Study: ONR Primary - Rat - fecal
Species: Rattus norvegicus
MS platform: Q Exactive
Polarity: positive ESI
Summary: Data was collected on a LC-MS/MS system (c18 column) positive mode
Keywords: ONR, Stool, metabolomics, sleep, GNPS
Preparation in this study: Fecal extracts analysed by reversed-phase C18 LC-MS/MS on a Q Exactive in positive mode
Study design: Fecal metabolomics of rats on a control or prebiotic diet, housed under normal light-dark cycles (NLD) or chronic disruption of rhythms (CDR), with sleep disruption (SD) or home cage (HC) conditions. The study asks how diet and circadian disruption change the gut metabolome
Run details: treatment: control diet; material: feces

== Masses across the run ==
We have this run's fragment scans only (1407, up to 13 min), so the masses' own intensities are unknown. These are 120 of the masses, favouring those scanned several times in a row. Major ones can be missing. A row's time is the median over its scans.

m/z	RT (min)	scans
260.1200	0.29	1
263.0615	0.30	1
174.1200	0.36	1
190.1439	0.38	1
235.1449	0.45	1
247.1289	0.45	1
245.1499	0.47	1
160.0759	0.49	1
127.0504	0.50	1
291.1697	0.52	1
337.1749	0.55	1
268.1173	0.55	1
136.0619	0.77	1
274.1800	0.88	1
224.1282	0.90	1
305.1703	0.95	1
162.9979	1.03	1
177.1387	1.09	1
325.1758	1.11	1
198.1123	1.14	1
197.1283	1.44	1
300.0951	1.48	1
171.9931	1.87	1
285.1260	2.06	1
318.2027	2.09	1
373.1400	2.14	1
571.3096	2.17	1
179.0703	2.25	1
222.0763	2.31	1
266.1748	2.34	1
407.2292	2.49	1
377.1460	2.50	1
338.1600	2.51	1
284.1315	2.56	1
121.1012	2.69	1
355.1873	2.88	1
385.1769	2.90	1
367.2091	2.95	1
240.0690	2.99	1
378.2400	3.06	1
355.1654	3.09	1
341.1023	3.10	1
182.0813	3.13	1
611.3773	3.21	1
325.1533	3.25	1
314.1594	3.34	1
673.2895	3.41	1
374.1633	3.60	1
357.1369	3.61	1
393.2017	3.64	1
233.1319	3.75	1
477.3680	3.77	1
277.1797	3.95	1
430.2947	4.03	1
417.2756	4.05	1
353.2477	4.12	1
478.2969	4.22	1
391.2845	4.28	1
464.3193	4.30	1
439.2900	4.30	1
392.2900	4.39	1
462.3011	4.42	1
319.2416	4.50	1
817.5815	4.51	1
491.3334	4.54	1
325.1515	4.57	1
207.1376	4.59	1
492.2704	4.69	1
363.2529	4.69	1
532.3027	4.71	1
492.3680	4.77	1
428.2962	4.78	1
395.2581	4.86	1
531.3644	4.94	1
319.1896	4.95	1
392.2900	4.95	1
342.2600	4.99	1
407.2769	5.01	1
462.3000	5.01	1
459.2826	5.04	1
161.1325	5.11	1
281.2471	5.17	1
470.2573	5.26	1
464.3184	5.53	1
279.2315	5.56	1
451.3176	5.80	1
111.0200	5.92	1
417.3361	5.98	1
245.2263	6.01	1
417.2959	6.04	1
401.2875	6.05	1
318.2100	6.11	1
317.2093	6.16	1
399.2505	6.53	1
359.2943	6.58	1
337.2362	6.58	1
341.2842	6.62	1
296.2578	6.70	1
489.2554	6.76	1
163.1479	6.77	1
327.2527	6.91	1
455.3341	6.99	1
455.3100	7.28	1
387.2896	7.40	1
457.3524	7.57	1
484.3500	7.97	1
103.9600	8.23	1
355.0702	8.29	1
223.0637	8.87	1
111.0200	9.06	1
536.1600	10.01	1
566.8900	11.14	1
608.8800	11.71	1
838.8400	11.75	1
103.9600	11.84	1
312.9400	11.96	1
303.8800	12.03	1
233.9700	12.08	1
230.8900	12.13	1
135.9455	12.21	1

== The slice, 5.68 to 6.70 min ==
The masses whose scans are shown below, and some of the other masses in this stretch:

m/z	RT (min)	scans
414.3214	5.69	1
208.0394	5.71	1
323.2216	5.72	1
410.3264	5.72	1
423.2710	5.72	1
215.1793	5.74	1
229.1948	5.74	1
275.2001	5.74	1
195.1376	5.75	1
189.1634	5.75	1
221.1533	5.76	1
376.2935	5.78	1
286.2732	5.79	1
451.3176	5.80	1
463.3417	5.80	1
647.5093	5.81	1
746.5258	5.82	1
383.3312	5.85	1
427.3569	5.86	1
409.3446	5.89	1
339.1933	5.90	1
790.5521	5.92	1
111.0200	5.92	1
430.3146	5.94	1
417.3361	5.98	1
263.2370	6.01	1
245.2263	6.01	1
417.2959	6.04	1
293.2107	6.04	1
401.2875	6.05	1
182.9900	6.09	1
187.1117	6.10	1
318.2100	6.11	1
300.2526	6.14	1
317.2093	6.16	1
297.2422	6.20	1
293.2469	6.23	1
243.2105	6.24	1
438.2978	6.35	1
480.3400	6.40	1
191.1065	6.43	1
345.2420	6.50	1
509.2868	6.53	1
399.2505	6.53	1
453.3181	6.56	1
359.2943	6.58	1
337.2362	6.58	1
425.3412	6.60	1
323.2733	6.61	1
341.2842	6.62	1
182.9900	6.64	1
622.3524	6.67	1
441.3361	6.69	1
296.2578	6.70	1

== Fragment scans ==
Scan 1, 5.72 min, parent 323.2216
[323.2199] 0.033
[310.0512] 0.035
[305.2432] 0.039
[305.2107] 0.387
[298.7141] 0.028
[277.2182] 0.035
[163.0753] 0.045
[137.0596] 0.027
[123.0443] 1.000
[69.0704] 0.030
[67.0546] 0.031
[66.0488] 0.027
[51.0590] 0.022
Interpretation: Likely formula C19H30O4 ([M+H]+, ion C19H31O4+). Confidence 0.95.
Annotated peaks: 323.2199: precursor; 305.2107: C19H29O3+ (loss of H2O); 163.0753: C10H11O2+; 123.0443: C7H7O2+
Possible structures for C19H30O4 [M+H]+ (probability): O=C(O)CCCCCCCCCCCCc1cc(O)cc(O)c1 (in silico) (0.17); not listed (0.83)

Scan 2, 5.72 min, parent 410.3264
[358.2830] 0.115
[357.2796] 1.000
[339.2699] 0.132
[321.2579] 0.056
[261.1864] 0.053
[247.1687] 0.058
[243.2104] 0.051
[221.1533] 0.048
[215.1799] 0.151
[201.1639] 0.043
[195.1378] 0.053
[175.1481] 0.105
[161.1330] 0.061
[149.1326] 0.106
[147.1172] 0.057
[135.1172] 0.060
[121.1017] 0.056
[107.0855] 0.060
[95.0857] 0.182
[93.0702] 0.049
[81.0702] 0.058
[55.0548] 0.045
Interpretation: C24H40O4, seen as [M+NH4]+. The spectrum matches Deoxycholic acid, CC(CCC(=O)O)C1CCC2C3CCC4CC(O)CCC4(C)C3CC(O)C12C (MSI level 2). The spectrum does not separate it from ChenoDeoxyCholic acid (CC(CCC(=O)O)C1CCC2C3C(O)CC4CC(O)CCC4(C)C3CCC12C).
Annotated peaks: 357.2796: C24H37O2+ (loss of 2 H2O + NH3); 339.2699: C24H35O+; 321.2579: C24H33+; 221.1533: C14H21O2+; 215.1799: C16H23+; 201.1639: C15H21+; 195.1378: C12H19O2+; 175.1481: C13H19+; 161.1330: C12H17+; 149.1326: C11H17+; 147.1172: C11H15+; 135.1172: C10H15+; 121.1017: C9H13+; 107.0855: C8H11+; 95.0857: C7H11+; 93.0702: C7H9+; 81.0702: C6H9+

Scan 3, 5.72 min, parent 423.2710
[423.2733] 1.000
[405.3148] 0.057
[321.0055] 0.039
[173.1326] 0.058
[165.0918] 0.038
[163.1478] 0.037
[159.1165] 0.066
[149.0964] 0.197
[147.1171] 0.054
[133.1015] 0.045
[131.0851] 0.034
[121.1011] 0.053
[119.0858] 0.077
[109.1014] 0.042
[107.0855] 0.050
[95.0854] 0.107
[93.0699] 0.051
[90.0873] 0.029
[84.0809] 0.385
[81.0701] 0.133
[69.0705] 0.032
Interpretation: Small ions: 173.1326 C13H17+, 163.1478 C12H19+, 159.1165 C12H15+, 147.1171 C11H15+, 133.1015 C10H13+, 131.0851 C10H11+, 121.1011 C9H13+, 119.0858 C9H11+, 109.1014 C8H13+, 107.0855 C8H11+, 95.0854 C7H11+, 93.0699 C7H9+, 84.0809 C5H10N+, 81.0701 C6H9+, 69.0705 C5H9+. Commonly read as 84.0809 (lysine or pipecolate immonium), though other structures fit.

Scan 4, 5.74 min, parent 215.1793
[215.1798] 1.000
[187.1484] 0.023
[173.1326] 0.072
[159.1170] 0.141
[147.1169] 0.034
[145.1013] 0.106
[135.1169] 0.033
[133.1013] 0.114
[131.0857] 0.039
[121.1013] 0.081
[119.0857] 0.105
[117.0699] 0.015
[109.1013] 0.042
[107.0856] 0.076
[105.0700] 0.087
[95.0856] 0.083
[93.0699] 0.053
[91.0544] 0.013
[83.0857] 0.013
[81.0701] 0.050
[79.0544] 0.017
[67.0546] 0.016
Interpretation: Composition C16H23+; not identified further. Confidence 1.00.
Annotated peaks: 215.1798: precursor; 187.1484: C14H19+ (loss of C2H4); 173.1326: C13H17+ (loss of C3H6); 159.1170: C12H15+ (loss of C4H8); 147.1169: C11H15+ (loss of C5H8); 145.1013: C11H13+ (loss of C5H10); 135.1169: C10H15+ (loss of C6H8); 133.1013: C10H13+ (loss of C6H10); 131.0857: C10H11+ (loss of C6H12); 121.1013: C9H13+ (loss of C7H10); 119.0857: C9H11+ (loss of C7H12); 117.0699: C9H9+ (loss of C7H14); 109.1013: C8H13+; 107.0856: C8H11+; 105.0700: C8H9+; 95.0856: C7H11+; 93.0699: C7H9+; 91.0544: C7H7+; 83.0857: C6H11+; 81.0701: C6H9+; 79.0544: C6H7+; 67.0546: C5H7+

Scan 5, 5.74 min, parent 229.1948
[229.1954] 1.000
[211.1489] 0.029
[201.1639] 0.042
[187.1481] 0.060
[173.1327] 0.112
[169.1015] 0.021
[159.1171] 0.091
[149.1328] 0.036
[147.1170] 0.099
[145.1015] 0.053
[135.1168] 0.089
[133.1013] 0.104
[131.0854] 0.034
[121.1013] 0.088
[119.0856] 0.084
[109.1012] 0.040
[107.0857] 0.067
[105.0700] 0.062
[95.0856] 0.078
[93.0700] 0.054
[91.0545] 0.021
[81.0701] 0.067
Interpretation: Composition C17H25+; not identified further. Confidence 0.99.
Annotated peaks: 229.1954: precursor; 201.1639: C15H21+ (loss of C2H4); 187.1481: C14H19+ (loss of C3H6); 173.1327: C13H17+ (loss of C4H8); 159.1171: C12H15+ (loss of C5H10); 149.1328: C11H17+ (loss of C6H8); 147.1170: C11H15+ (loss of C6H10); 145.1015: C11H13+ (loss of C6H12); 135.1168: C10H15+ (loss of C7H10); 133.1013: C10H13+ (loss of C7H12); 131.0854: C10H11+ (loss of C7H14); 121.1013: C9H13+; 119.0856: C9H11+; 109.1012: C8H13+; 107.0857: C8H11+; 105.0700: C8H9+; 95.0856: C7H11+; 93.0700: C7H9+; 91.0545: C7H7+; 81.0701: C6H9+

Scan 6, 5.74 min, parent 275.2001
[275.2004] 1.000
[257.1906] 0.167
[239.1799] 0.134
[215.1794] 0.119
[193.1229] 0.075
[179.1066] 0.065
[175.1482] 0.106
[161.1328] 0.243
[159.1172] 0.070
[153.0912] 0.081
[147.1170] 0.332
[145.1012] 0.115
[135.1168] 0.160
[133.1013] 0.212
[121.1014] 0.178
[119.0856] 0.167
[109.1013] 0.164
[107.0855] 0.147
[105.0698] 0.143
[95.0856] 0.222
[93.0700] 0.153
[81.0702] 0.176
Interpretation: Composition C18H27O2+; not identified further. Confidence 1.00.
Annotated peaks: 275.2004: precursor; 257.1906: C18H25O+ (loss of H2O); 239.1799: C18H23+ (loss of 2 H2O); 215.1794: C16H23+ (loss of C2H4O2); 193.1229: C12H17O2+ (loss of C6H10); 179.1066: C11H15O2+ (loss of C7H12); 175.1482: C13H19+; 161.1328: C12H17+; 159.1172: C12H15+; 153.0912: C9H13O2+; 147.1170: C11H15+; 145.1012: C11H13+; 135.1168: C10H15+; 133.1013: C10H13+; 121.1014: C9H13+; 119.0856: C9H11+; 109.1013: C8H13+; 107.0855: C8H11+; 105.0698: C8H9+; 95.0856: C7H11+; 93.0700: C7H9+; 81.0702: C6H9+

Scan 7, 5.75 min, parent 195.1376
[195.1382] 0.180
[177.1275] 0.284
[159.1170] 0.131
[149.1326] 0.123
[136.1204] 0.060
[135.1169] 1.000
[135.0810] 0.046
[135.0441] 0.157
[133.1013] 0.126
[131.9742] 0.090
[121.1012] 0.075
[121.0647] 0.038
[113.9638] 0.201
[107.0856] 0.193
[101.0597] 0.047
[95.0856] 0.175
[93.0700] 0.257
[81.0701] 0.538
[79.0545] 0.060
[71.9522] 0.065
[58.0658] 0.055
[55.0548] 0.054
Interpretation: Likely formula C12H18O2 ([M+H]+, ion C12H19O2+). Confidence 0.96. Class: Lactones.
Annotated peaks: 195.1382: precursor; 177.1275: C12H17O+ (loss of H2O); 159.1170: C12H15+ (loss of 2 H2O); 149.1326: C11H17+ (loss of CH2O2); 135.1169: C10H15+ (loss of C2H4O2); 135.0810: C9H11O+ (loss of C3H8O); 133.1013: C10H13+ (loss of C2H6O2); 121.1012: C9H13+ (loss of C3H6O2); 107.0856: C8H11+ (loss of C4H8O2); 101.0597: C5H9O2+ (loss of C7H10); 95.0856: C7H11+; 93.0700: C7H9+; 81.0701: C6H9+; 79.0545: C6H7+; 55.0548: C4H7+

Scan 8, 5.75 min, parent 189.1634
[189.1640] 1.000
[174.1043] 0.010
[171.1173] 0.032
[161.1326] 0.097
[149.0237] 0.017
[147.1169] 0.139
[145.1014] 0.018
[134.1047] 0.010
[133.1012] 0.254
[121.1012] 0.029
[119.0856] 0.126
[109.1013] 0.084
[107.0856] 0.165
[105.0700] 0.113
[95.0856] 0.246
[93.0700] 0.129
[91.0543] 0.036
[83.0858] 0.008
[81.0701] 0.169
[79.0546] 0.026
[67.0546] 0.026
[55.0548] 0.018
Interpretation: Composition C14H21+; not identified further. Confidence 1.00.
Annotated peaks: 189.1640: precursor; 161.1326: C12H17+ (loss of C2H4); 147.1169: C11H15+ (loss of C3H6); 145.1014: C11H13+ (loss of C3H8); 133.1012: C10H13+ (loss of C4H8); 121.1012: C9H13+ (loss of C5H8); 119.0856: C9H11+ (loss of C5H10); 109.1013: C8H13+ (loss of C6H8); 107.0856: C8H11+ (loss of C6H10); 105.0700: C8H9+ (loss of C6H12); 95.0856: C7H11+ (loss of C7H10); 93.0700: C7H9+ (loss of C7H12); 91.0543: C7H7+ (loss of C7H14); 81.0701: C6H9+; 79.0546: C6H7+; 67.0546: C5H7+; 55.0548: C4H7+

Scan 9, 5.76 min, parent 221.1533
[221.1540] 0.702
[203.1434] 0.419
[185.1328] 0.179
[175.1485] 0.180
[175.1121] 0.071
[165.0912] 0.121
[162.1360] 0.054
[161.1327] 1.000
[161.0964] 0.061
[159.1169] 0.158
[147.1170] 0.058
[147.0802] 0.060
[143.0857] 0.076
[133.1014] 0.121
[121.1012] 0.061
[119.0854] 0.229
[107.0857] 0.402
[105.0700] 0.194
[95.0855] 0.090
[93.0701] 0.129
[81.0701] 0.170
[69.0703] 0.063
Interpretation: Level 3: related to the [M+H-H2O]+ ion of Walleminone, C=C1CC(O)C(O)C(C)C(=O)CC2C1CC2(C)C, with -CH2 (-14.0157 Da). 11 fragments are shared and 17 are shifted. That gives C14H21O2+. The scaffold is a hypothesis.
Annotated peaks: 221.1540: precursor; 203.1434: C14H19O+ (loss of H2O); 185.1328: C14H17+ (loss of 2 H2O); 175.1485: C13H19+ (loss of CH2O2); 175.1121: C12H15O+ (loss of C2H6O); 165.0912: C10H13O2+ (loss of C4H8); 161.1327: C12H17+ (loss of C2H4O2); 161.0964: C11H13O+ (loss of C3H8O); 159.1169: C12H15+ (loss of C2H6O2); 147.1170: C11H15+ (loss of C3H6O2); 147.0802: C10H11O+ (loss of C4H10O); 143.0857: C11H11+; 133.1014: C10H13+ (loss of C4H8O2); 121.1012: C9H13+; 119.0854: C9H11+; 107.0857: C8H11+; 105.0700: C8H9+; 95.0855: C7H11+; 93.0701: C7H9+; 81.0701: C6H9+; 69.0703: C5H9+

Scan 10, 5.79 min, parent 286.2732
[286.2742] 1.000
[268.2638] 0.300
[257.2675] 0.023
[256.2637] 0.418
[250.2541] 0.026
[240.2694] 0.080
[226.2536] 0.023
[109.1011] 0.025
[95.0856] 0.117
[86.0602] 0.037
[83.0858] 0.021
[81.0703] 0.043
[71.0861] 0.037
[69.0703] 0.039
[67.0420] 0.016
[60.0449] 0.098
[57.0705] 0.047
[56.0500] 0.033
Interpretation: Composition C17H36NO2+; not identified further. Confidence 1.00.
Annotated peaks: 286.2742: precursor; 268.2638: C17H34NO+ (loss of H2O); 256.2637: C16H34NO+ (loss of CH2O); 250.2541: C17H32N+ (loss of 2 H2O); 240.2694: C16H34N+ (loss of CH2O2); 226.2536: C15H32N+ (loss of C2H4O2); 109.1011: C8H13+; 95.0856: C7H11+; 86.0602: C4H8NO+; 83.0858: C6H11+; 81.0703: C6H9+; 71.0861: C5H11+; 69.0703: C5H9+; 60.0449: C2H6NO+; 57.0705: C4H9+; 56.0500: C3H6N+

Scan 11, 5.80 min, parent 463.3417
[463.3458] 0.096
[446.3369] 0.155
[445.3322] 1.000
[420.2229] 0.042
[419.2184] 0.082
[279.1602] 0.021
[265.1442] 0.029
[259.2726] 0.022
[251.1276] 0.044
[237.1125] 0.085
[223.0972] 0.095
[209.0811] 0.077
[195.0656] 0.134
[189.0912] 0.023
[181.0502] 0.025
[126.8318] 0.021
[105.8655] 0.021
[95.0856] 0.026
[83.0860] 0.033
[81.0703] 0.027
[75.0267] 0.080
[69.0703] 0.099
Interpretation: Tentative composition C28H47O5+. Confidence 0.66.
Annotated peaks: 463.3458: precursor; 445.3322: C28H45O4+ (loss of H2O); 251.1276: C14H19O4+; 237.1125: C13H17O4+; 223.0972: C12H15O4+; 209.0811: C11H13O4+; 195.0656: C10H11O4+; 69.0703: C5H9+

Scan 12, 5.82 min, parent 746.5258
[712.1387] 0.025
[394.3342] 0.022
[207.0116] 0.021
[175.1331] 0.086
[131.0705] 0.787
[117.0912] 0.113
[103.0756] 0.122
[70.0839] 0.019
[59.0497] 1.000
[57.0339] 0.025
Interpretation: Likely formula C36H72O14 ([M+NH4]+, ion C36H76NO14+). Confidence 0.94. Class: Organooxygen compounds.
Annotated peaks: 175.1331: C9H19O3+; 131.0705: C6H11O3+; 117.0912: C6H13O2+; 103.0756: C5H11O2+; 59.0497: C3H7O+
Possible structures for C36H72O14 [M+NH4]+ (probability): CC(O)COC(C)COC(C)COC(C)COC(C)COC(C)COC(C)COC(C)COC(C)COC(C)COC(C)COCCC(=O)O (0.16); not listed (0.84)

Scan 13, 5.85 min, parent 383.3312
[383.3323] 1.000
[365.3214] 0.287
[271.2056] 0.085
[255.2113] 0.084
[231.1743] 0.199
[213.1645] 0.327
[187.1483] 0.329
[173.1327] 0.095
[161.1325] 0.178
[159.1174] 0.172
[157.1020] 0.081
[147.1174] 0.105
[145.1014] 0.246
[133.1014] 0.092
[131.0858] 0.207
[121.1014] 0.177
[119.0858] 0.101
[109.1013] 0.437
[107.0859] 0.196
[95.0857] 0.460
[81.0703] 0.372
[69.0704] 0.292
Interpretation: Composition C27H43O+; not identified further. Confidence 1.00. Class: Steroids and steroid derivatives.
Annotated peaks: 383.3323: precursor; 365.3214: C27H41+ (loss of H2O); 271.2056: C19H27O+; 255.2113: C19H27+; 231.1743: C16H23O+; 213.1645: C16H21+; 187.1483: C14H19+; 173.1327: C13H17+; 161.1325: C12H17+; 159.1174: C12H15+; 157.1020: C12H13+; 147.1174: C11H15+; 145.1014: C11H13+; 133.1014: C10H13+; 131.0858: C10H11+; 121.1014: C9H13+; 119.0858: C9H11+; 109.1013: C8H13+; 107.0859: C8H11+; 95.0857: C7H11+; 81.0703: C6H9+; 69.0704: C5H9+

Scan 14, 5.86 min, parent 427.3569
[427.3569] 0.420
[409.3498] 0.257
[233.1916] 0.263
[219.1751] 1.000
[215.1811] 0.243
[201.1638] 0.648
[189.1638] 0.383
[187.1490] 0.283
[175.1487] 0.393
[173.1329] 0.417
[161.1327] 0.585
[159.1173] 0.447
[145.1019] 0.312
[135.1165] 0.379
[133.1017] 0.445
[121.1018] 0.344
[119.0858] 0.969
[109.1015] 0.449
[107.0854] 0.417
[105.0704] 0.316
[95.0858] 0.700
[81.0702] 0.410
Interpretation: Composition C29H47O2+; not identified further. Confidence 1.00.
Annotated peaks: 427.3569: precursor; 233.1916: C16H25O+; 219.1751: C15H23O+; 201.1638: C15H21+; 189.1638: C14H21+; 187.1490: C14H19+; 175.1487: C13H19+; 173.1329: C13H17+; 161.1327: C12H17+; 159.1173: C12H15+; 145.1019: C11H13+; 135.1165: C10H15+; 133.1017: C10H13+; 121.1018: C9H13+; 119.0858: C9H11+; 109.1015: C8H13+; 107.0854: C8H11+; 105.0704: C8H9+; 95.0858: C7H11+; 81.0702: C6H9+

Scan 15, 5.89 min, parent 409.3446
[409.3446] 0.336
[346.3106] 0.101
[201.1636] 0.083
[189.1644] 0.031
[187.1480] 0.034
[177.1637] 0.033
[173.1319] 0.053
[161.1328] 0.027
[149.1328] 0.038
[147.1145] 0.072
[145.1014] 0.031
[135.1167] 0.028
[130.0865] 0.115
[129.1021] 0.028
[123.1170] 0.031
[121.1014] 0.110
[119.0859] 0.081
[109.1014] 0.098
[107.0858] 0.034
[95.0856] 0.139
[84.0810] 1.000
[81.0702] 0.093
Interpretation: Composition C24H45N2O3+; not identified further. Confidence 1.00.
Annotated peaks: 409.3446: precursor; 346.3106: C23H40NO+ (loss of CH5NO2); 201.1636: C15H21+; 173.1319: C13H17+; 130.0865: C6H12NO2+; 121.1014: C9H13+; 119.0859: C9H11+; 109.1014: C8H13+; 95.0856: C7H11+; 84.0810: C5H10N+; 81.0702: C6H9+

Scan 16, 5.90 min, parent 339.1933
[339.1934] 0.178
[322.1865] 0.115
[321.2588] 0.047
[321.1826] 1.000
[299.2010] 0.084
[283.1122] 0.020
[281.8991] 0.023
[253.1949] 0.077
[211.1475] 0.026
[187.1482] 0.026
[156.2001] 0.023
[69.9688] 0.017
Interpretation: Likely formula C20H28O3 ([M+Na]+, ion C20H28NaO3+). Confidence 0.92.
Annotated peaks: 339.1934: precursor; 321.1826: C20H26NaO2+ (loss of H2O); 299.2010: C20H27O2+ (loss of HNaO); 253.1949: C19H25+ (loss of CH3NaO3)
Possible structures for C20H28O3 [M+Na]+ (probability): CC(C)(O)c1ccc2c(c1)CCC1C(C)(C(=O)O)CCCC21C (0.47); CC(C)c1ccc2c(c1)C(O)CC1C(C)(C(=O)O)CCCC21C (0.10); not listed (0.43)

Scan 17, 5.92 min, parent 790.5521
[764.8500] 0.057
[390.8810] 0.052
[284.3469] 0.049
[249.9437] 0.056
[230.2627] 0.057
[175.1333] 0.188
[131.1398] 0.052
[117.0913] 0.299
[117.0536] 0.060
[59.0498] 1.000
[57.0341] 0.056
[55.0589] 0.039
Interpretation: Small ions: 59.0498 C3H7O+, 57.0341 C3H5O+.

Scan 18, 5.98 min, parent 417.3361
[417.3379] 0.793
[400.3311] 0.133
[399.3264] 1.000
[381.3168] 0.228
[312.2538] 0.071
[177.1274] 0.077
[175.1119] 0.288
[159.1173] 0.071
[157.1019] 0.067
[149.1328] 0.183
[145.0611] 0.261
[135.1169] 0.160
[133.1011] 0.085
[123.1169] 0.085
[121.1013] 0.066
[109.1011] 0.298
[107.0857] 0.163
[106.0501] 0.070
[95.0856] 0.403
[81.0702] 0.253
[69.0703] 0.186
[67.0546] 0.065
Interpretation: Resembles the [M+H]+ spectrum of a known compound (C=C(C)C1CCC2(C)C(CCC3C4(C)CCC(C)(C)C(O)C4CCC32C)C1(C)CCC(=O)O, m/z 459.3833); the precursor differs by -C3H6. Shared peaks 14, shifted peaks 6. Formula C27H44O3, [M+H]+. The link is tentative.
Annotated peaks: 417.3379: precursor; 399.3264: C27H43O2+ (loss of H2O); 381.3168: C27H41O+ (loss of 2 H2O); 177.1274: C12H17O+; 159.1173: C12H15+; 149.1328: C11H17+; 135.1169: C10H15+; 133.1011: C10H13+; 123.1169: C9H15+; 121.1013: C9H13+; 109.1011: C8H13+; 107.0857: C8H11+; 95.0856: C7H11+; 81.0702: C6H9+; 69.0703: C5H9+; 67.0546: C5H7+

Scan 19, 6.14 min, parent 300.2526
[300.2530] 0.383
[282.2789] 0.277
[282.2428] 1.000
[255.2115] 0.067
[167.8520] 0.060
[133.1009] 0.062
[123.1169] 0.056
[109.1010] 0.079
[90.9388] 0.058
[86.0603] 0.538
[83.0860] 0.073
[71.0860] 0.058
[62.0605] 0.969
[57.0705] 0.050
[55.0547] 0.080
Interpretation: Likely formula C17H33NO3 ([M+H]+, ion C17H34NO3+). Confidence 0.85.
Annotated peaks: 300.2530: precursor; 282.2428: C17H32NO2+ (loss of H2O); 133.1009: C10H13+; 123.1169: C9H15+; 109.1010: C8H13+; 86.0603: C4H8NO+; 83.0860: C6H11+; 71.0860: C5H11+; 62.0605: C2H8NO+; 57.0705: C4H9+; 55.0547: C4H7+
Possible structures for C17H33NO3 [M+H]+ (probability): CCCCCCCCCCCCC(=O)CC(=O)NCCO (in silico) (0.06); 2-[methyl(tetradecanoyl)amino]acetic acid, CCCCCCCCCCCCCC(=O)N(C)CC(=O)O (0.03); CCCCC(=O)CCCCCCCCCC(=O)NCCO (in silico) (0.03); not listed (0.88)

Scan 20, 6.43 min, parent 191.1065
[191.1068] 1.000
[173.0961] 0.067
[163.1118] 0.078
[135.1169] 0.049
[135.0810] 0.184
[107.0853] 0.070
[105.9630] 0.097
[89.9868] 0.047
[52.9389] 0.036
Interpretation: Likely formula C12H14O2 ([M+H]+, ion C12H15O2+). Confidence 0.86.
Annotated peaks: 191.1068: precursor; 173.0961: C12H13O+ (loss of H2O); 163.1118: C11H15O+ (loss of CO); 135.1169: C10H15+ (loss of C2O2); 135.0810: C9H11O+ (loss of C3H4O); 107.0853: C8H11+ (loss of C4H4O2)
Possible structures for C12H14O2 [M+H]+ (probability): 2-cyclohexa-1,5-dien-1-ylcyclohexa-1,3-diene-1,4-diol, OC1=CC(C2=CCCC=C2)=C(O)CC1 (0.17); O=CC1=CC2CCCC2C2CC12C=O (0.07); 7-hydroxy-5,8-dimethyl-3,4-dihydro-2H-naphthalen-1-one, Cc1cc(O)c(C)c2c1CCCC2=O (0.05); not listed (0.71)

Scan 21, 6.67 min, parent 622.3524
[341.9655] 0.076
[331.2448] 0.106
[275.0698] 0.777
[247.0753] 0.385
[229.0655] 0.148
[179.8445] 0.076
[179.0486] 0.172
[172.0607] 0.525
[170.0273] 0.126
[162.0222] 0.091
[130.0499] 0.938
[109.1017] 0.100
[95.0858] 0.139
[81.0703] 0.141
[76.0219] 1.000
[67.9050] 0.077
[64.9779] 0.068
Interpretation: Likely formula C32H51N3O7S ([M+H]+, ion C32H52N3O7S+). Confidence 0.76.
Annotated peaks: 331.2448: C22H35S+; 172.0607: C7H10NO4+; 170.0273: C7H8NO2S+; 162.0222: C5H8NO3S+; 130.0499: C5H8NO3+; 109.1017: C8H13+; 95.0858: C7H11+; 81.0703: C6H9+; 76.0219: C2H6NS+
Possible structures for C32H51N3O7S [M+H]+ (probability): CC(=O)NC(CCC(=O)NC(CS)C(=O)NCC(=O)OCC=C(C)CCC=C(C)CCC=C(C)CCC=C(C)C)C(=O)O (in silico) (0.08); CC(=O)NC(CCC(=O)NC(CSCC=C(C)CCC=C(C)CCC=C(C)CCC=C(C)C)C(=O)NCC(=O)O)C(=O)O (in silico) (0.03); not listed (0.89)

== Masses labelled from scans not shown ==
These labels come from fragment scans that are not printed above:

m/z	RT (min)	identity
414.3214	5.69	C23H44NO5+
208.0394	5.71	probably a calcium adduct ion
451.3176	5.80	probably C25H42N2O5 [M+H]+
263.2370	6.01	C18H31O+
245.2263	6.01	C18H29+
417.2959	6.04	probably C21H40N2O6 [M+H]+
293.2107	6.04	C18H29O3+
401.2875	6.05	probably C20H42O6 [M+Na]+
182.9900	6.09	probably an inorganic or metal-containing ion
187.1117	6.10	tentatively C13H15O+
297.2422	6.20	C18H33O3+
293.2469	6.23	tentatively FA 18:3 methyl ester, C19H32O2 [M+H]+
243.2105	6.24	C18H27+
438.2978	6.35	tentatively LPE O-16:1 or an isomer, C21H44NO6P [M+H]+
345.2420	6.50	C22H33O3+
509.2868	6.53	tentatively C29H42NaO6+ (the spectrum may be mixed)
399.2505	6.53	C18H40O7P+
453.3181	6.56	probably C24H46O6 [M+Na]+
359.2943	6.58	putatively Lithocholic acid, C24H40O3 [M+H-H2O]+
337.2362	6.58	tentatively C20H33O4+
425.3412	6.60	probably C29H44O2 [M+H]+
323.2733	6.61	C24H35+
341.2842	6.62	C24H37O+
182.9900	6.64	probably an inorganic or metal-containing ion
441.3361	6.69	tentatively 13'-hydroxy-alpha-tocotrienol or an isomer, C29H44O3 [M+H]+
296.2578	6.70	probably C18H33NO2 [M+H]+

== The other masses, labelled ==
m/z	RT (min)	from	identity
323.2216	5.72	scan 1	probably C19H30O4 [M+H]+
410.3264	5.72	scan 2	putatively Deoxycholic acid or an isomer, C24H40O4 [M+NH4]+
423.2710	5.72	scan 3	unlabelled
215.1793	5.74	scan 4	C16H23+
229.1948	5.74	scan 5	C17H25+
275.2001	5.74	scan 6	C18H27O2+
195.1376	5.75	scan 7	probably C12H18O2 [M+H]+
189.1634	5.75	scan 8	C14H21+
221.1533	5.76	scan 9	C14H21O2+
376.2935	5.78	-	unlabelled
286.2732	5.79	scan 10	C17H36NO2+
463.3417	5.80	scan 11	tentatively C28H47O5+
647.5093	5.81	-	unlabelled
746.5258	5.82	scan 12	probably C36H72O14 [M+NH4]+
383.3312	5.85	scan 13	C27H43O+
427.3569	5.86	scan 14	C29H47O2+
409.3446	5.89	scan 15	C24H45N2O3+
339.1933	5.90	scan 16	probably C20H28O3 [M+Na]+
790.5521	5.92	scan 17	unlabelled
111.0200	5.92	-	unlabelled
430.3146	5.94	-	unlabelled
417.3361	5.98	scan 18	probably C27H44O3 [M+H]+
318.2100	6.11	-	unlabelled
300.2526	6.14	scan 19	probably C17H33NO3 [M+H]+
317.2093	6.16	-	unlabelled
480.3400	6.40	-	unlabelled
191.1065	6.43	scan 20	probably C12H14O2 [M+H]+
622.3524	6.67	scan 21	probably C32H51N3O7S [M+H]+